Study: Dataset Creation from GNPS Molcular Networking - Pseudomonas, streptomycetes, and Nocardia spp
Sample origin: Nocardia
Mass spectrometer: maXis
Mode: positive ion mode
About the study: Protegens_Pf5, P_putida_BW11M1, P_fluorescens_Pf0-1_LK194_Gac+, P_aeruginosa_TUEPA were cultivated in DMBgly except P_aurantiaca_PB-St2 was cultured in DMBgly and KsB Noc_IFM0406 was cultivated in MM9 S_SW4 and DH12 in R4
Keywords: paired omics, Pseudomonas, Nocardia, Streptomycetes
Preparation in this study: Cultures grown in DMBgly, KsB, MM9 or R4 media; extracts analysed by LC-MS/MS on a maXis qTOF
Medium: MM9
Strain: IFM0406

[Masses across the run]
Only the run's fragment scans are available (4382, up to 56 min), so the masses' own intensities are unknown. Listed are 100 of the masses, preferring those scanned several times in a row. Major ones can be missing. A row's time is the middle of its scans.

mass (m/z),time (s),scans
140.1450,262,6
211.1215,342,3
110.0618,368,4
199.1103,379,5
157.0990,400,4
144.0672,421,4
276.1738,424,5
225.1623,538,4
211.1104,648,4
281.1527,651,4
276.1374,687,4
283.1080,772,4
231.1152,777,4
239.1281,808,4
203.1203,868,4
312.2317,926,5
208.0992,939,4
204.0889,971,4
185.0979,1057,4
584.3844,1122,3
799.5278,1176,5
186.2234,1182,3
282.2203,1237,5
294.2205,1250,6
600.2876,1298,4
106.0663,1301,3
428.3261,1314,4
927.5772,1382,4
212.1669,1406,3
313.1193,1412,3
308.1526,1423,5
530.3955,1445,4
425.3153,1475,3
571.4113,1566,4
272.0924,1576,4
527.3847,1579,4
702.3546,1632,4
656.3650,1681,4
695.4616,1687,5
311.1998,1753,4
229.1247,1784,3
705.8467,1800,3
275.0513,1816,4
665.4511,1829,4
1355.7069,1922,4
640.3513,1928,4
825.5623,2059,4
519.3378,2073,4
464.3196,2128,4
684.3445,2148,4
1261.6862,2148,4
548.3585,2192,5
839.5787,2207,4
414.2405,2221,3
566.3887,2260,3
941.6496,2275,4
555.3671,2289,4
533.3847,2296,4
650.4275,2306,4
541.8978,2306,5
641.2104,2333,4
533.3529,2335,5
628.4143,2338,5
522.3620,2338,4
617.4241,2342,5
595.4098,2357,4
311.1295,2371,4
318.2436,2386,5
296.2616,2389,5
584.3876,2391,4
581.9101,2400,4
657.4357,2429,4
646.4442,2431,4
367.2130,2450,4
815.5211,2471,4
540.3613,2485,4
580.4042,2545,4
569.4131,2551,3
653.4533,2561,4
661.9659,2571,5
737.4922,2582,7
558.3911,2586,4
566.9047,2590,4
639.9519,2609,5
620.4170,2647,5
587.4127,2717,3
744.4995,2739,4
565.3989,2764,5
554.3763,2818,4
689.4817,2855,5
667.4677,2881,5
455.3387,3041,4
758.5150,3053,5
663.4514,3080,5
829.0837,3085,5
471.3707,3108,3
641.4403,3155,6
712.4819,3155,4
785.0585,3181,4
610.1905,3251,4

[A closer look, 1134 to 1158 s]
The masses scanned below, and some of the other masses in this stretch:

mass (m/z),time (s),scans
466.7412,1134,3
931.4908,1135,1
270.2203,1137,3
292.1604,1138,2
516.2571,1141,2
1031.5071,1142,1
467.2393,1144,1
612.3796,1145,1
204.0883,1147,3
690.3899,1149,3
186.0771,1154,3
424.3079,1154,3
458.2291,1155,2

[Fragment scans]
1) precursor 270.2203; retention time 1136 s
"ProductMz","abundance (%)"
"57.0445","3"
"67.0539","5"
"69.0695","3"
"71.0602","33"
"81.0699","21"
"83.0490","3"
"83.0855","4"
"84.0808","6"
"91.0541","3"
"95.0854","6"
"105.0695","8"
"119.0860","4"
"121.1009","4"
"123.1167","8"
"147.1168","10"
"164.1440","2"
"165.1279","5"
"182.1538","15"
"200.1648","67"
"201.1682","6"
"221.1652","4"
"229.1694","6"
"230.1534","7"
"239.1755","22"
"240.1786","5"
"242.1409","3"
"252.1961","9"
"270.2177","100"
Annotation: Mass differences fit CH5N to 239.1755. By mass alone: 147.1168 C11H15+, 123.1167 C9H15+, 105.0695 C8H9+, 95.0854 C7H11+, 81.0699 C6H9+. Candidate ion formulas, none certain: C14H28N3O2+, score 0.19.

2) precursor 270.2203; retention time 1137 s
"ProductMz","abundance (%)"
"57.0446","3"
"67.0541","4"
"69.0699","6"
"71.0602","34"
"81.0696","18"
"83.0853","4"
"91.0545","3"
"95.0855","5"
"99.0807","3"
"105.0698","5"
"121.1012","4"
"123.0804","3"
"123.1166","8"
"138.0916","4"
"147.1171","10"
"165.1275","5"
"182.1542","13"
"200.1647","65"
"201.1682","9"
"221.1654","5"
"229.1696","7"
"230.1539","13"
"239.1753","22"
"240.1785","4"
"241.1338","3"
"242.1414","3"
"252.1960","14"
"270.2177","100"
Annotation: Mass differences fit CH5N to 239.1753. By mass alone: 147.1171 C11H15+, 123.1166 C9H15+, 105.0698 C8H9+, 81.0696 C6H9+, 69.0699 C5H9+. Candidate ion formulas, none certain: C14H28N3O2+, score 0.15.

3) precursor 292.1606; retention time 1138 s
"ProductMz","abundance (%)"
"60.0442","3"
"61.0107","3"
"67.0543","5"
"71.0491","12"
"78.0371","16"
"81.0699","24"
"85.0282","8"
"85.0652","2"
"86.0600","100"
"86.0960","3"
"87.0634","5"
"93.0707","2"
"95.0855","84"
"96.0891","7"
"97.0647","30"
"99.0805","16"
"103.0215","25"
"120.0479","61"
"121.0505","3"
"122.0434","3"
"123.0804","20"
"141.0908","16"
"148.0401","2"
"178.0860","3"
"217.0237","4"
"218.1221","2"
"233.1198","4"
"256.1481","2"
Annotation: Peaks explained: 95.0855 C7H11+, 86.0600 C4H8NO+. Ion C13H26NO4S+, likely [M+H]+ of C13H25NO4S; structure open. Likely class: Fatty Acyls.

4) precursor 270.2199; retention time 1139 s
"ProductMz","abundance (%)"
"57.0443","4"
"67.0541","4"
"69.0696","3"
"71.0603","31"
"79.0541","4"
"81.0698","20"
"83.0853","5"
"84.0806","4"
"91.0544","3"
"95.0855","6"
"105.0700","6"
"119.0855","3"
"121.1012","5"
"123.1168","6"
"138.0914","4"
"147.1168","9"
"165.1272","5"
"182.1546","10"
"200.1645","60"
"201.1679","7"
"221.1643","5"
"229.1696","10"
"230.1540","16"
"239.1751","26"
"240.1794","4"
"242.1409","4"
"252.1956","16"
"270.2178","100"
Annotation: Mass differences fit CH5N to 239.1751. By mass alone: 147.1168 C11H15+, 123.1168 C9H15+, 105.0700 C8H9+, 95.0855 C7H11+, 81.0698 C6H9+. Candidate ion formulas, none certain: C14H28N3O2+, score 0.13.

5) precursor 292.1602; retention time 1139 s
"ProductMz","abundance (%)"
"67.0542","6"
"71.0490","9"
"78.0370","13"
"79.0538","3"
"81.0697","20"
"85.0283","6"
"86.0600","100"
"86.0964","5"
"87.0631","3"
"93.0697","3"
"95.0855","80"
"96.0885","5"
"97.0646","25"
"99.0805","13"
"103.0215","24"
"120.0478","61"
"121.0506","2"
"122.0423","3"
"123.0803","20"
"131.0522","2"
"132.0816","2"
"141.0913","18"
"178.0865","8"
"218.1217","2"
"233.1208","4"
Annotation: Fragments: 120.0478 C4H10NOS+, 95.0855 C7H11+, 86.0600 C4H8NO+. Ion C13H26NO4S+, likely [M+H]+ of C13H25NO4S; structure open. Likely class: Fatty Acyls.

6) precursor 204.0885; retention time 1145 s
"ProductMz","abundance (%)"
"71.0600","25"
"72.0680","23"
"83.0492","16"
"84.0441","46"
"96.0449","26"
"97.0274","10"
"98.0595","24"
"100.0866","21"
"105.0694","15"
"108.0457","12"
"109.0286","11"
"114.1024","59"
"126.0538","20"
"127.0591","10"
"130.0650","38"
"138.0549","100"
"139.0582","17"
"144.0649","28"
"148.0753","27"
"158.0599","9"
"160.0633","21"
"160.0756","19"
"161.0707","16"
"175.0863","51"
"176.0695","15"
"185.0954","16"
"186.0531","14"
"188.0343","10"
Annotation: Mass differences fit C2H4O2 to 144.0649. Fragments: 138.0549 C7H8NO2+, 84.0441 C4H6NO+. Tentatively N-acetylglucosamine, CC(=O)NC1C(O)OC(CO)C(O)C1O or a related isomer (C8H15NO6, [M+H-H2O]+).

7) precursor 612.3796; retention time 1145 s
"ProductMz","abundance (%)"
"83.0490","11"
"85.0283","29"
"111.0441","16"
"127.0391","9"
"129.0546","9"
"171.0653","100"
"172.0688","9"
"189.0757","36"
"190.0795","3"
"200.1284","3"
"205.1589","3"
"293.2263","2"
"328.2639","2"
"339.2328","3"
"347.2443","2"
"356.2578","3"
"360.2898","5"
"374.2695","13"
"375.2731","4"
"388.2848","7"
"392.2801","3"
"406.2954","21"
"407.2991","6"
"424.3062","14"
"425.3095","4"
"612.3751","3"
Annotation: Assigned product ions: 189.0757 C8H13O5+, 171.0653 C8H11O4+, 85.0283 C4H5O2+. Tentative composition C32H54NO10+.

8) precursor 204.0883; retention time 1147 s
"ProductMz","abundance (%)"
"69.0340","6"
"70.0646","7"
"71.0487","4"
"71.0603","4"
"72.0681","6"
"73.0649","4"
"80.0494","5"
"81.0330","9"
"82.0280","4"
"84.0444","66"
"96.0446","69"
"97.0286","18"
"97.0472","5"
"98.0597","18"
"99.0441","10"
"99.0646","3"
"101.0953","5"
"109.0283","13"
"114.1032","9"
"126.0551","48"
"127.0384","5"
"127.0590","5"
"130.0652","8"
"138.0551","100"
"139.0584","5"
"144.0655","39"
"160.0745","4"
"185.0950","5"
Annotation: Mass differences fit C2H4O2 to 144.0655. Assigned ions: 144.0655 C6H10NO3+, 138.0551 C7H8NO2+, 126.0551 C6H8NO2+, 97.0286 C5H5O2+, 96.0446 C5H6NO+, 84.0444 C4H6NO+. [M+H-H2O]+ of C8H15NO6; probably N-acetylglucosamine, CC(=O)NC1C(O)OC(CO)C(O)C1O or a near isomer. Likely class: Organooxygen compounds.
Candidates, with the chance of each:
- N-acetylglucosamine, CC(=O)NC1C(O)OC(CO)C(O)C1O as [M+H-H2O]+ 14%
- N-Acetyl-D-Mannosamine, CC(=O)NC(C=O)C(O)C(O)C(O)CO as [M+H-H2O]+ 12%
- CC(=O)NC1C2OCC(O2)C(O)C1O as [M+H]+ 10%
- CC(=O)NC1C(O)C(O)OC(CO)C1O as [M+H-H2O]+ 4%
- not listed 60%

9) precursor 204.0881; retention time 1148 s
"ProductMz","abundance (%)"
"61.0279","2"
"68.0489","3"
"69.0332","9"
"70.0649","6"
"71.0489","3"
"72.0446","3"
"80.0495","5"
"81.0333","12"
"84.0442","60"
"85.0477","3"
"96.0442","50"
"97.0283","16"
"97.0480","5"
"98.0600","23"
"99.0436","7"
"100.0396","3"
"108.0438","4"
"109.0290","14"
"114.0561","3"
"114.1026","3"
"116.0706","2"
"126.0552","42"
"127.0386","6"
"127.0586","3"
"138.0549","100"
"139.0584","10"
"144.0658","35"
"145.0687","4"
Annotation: Mass differences fit C2H4O2 to 144.0658. Composition C8H14NO5+; not identified further. Likely class: Organooxygen compounds. This scan alone may not settle the call.

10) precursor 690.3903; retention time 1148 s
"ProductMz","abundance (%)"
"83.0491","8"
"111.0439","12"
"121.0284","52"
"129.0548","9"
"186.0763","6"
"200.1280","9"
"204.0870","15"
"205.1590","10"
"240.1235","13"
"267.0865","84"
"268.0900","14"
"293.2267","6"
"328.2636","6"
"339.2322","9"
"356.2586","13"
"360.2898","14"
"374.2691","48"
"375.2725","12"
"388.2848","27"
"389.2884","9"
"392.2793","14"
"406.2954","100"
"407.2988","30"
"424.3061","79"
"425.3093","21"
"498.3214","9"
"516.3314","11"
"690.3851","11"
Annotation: Peaks explained: 424.3061 C24H42NO5+, 406.2954 C24H40NO4+, 267.0865 C13H15O6+, 121.0284 C7H5O2+. Ion C37H56NO11+, likely [M+H]+ of C37H55NO11; structure open.

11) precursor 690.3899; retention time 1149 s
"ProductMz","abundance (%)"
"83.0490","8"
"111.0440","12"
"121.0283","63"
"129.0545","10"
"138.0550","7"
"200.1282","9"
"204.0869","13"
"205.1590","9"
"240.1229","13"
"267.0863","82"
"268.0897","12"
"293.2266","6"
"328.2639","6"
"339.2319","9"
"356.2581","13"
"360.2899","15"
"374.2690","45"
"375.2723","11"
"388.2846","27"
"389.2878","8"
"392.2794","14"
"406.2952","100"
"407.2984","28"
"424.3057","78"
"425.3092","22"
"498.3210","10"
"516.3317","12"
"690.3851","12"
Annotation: Fragment formulas: 424.3057 C24H42NO5+, 406.2952 C24H40NO4+, 267.0863 C13H15O6+. Ion C37H56NO11+, likely [M+H]+ of C37H55NO11; structure open.

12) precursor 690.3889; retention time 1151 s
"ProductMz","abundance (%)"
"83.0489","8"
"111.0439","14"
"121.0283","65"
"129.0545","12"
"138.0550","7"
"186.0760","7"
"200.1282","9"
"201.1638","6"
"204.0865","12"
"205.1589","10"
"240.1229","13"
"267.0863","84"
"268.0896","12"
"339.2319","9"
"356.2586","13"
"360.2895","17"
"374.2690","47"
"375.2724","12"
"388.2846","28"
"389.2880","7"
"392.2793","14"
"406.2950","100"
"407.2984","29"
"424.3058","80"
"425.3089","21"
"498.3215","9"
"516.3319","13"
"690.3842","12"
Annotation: Peaks explained: 406.2950 C24H40NO4+, 267.0863 C13H15O6+. Ion C37H56NO11+, likely [M+H]+ of C37H55NO11; structure open.

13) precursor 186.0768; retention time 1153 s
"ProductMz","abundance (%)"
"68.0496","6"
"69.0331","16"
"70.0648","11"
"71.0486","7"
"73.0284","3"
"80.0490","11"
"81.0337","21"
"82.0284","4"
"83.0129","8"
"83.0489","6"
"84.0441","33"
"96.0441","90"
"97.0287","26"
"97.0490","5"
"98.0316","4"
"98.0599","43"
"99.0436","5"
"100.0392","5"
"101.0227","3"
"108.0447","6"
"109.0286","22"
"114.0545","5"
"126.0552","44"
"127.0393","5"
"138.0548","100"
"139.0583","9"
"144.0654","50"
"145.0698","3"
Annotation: Assigned ions: 138.0548 C7H8NO2+, 96.0441 C5H6NO+. Composition C8H12NO4+; not identified further. Likely class: Organooxygen compounds.

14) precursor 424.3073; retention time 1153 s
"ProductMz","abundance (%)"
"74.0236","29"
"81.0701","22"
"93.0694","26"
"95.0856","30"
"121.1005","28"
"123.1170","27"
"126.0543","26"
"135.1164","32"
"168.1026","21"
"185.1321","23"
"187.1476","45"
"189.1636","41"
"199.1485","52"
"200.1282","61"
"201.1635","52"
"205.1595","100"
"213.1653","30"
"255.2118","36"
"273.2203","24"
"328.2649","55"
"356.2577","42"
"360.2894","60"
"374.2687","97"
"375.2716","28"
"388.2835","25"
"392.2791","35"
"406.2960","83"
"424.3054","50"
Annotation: Mass differences fit CH4O to 392.2791, 2 H2O to 388.2835, CH2O2 + H2O to 360.2894. Assigned ions: 406.2960 C24H40NO4+, 374.2687 C23H36NO3+, 360.2894 C23H38NO2+, 328.2649 C22H34NO+, 205.1595 C14H21O+, 200.1282 C10H18NO3+. Tentatively Brasilicardin C aglycone, COC(CC1C(C)=CCC2C1(C)CCC1C(C)(C)C(O)C(O)CC12C)C(N)C(=O)O or a related isomer (C24H41NO5, [M+H]+).
Candidates for C24H41NO5 [M+H]+, with the chance of each:
- Brasilicardin C aglycone, COC(CC1C(C)=CCC2C1(C)CCC1C(C)(C)C(O)C(O)CC12C)C(N)C(=O)O 21%
- not listed 79%

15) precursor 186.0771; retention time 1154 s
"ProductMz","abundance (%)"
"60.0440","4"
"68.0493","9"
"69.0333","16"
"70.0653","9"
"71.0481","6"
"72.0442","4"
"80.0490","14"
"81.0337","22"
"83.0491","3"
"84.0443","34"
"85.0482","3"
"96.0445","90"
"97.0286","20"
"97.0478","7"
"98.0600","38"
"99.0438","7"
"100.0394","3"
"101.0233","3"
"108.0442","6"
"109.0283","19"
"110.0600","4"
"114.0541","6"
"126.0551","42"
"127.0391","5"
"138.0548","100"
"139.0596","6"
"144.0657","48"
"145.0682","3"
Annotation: Peaks explained: 138.0548 C7H8NO2+, 96.0445 C5H6NO+. Composition C8H12NO4+; not identified further. Likely class: Organooxygen compounds.

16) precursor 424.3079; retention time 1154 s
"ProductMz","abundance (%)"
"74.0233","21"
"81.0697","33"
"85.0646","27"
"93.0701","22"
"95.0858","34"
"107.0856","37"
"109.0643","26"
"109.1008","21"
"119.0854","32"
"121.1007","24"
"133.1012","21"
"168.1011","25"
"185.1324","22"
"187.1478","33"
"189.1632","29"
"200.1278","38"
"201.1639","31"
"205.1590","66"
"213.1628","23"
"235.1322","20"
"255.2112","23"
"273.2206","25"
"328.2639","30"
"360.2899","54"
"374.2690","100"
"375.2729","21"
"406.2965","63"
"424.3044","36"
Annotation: Fragments: 406.2965 C24H40NO4+, 374.2690 C23H36NO3+, 205.1590 C14H21O+. Composition C24H42NO5+; not identified further.

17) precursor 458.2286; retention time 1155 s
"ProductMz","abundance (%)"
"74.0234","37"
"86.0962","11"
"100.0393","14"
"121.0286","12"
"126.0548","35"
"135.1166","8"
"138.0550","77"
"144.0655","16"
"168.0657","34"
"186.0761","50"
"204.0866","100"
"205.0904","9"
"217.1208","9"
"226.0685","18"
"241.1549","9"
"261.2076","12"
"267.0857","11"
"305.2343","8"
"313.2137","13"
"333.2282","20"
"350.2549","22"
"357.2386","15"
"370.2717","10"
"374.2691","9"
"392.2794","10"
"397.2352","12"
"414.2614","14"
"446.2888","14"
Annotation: Assigned product ions: 204.0866 C8H14NO5+, 186.0761 C8H12NO4+, 138.0550 C7H8NO2+, 74.0234 C2H4NO2+. Tentative composition C19H32N5O8+.

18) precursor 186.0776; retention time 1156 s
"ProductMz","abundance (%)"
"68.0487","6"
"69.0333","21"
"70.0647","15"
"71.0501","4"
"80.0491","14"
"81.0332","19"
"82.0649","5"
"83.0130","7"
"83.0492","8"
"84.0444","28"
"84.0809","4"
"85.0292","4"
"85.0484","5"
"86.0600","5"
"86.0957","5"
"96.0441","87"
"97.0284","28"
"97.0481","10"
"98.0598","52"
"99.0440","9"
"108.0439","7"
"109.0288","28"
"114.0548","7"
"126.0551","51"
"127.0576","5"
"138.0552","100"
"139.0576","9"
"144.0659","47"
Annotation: Fragments: 138.0552 C7H8NO2+, 96.0441 C5H6NO+. Composition C8H12NO4+; not identified further.

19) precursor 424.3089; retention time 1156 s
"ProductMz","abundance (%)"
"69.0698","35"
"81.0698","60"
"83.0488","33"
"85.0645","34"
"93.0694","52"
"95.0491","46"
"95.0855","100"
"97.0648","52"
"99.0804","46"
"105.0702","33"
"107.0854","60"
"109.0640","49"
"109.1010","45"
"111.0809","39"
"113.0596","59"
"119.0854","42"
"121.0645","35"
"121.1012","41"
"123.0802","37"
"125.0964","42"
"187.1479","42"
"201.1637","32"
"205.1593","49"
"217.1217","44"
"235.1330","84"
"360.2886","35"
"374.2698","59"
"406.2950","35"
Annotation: Peaks explained: 235.1330 C14H19O3+, 95.0855 C7H11+, 81.0698 C6H9+. Composition C24H42NO5+; not identified further.

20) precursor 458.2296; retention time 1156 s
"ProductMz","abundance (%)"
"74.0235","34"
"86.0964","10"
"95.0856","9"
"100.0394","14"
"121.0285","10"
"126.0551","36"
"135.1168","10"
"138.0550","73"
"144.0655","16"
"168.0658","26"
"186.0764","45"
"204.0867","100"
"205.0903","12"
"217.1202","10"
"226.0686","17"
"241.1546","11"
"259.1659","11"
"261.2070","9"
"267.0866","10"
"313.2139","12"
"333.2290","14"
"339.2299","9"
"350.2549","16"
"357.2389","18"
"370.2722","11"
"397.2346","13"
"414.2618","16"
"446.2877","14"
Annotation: Tentative composition C19H32N5O8+.

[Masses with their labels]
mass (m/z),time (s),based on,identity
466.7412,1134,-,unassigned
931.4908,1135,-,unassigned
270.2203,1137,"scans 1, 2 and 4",unassigned
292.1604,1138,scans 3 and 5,probably C13H25NO4S [M+H]+
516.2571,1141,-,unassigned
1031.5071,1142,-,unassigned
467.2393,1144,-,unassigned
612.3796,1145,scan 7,tentatively C32H54NO10+
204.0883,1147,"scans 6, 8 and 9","likely N-acetylglucosamine or an isomer, C8H15NO6 [M+H-H2O]+"
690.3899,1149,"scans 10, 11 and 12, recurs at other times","probably C37H55NO11 [M+H]+ (perhaps background, or a peak's tail)"
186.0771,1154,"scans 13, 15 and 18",C8H12NO4+
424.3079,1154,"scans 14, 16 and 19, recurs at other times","tentatively Brasilicardin C aglycone or an isomer, C24H41NO5 [M+H]+ (perhaps background, or a peak's tail)"
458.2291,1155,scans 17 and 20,tentatively C19H32N5O8+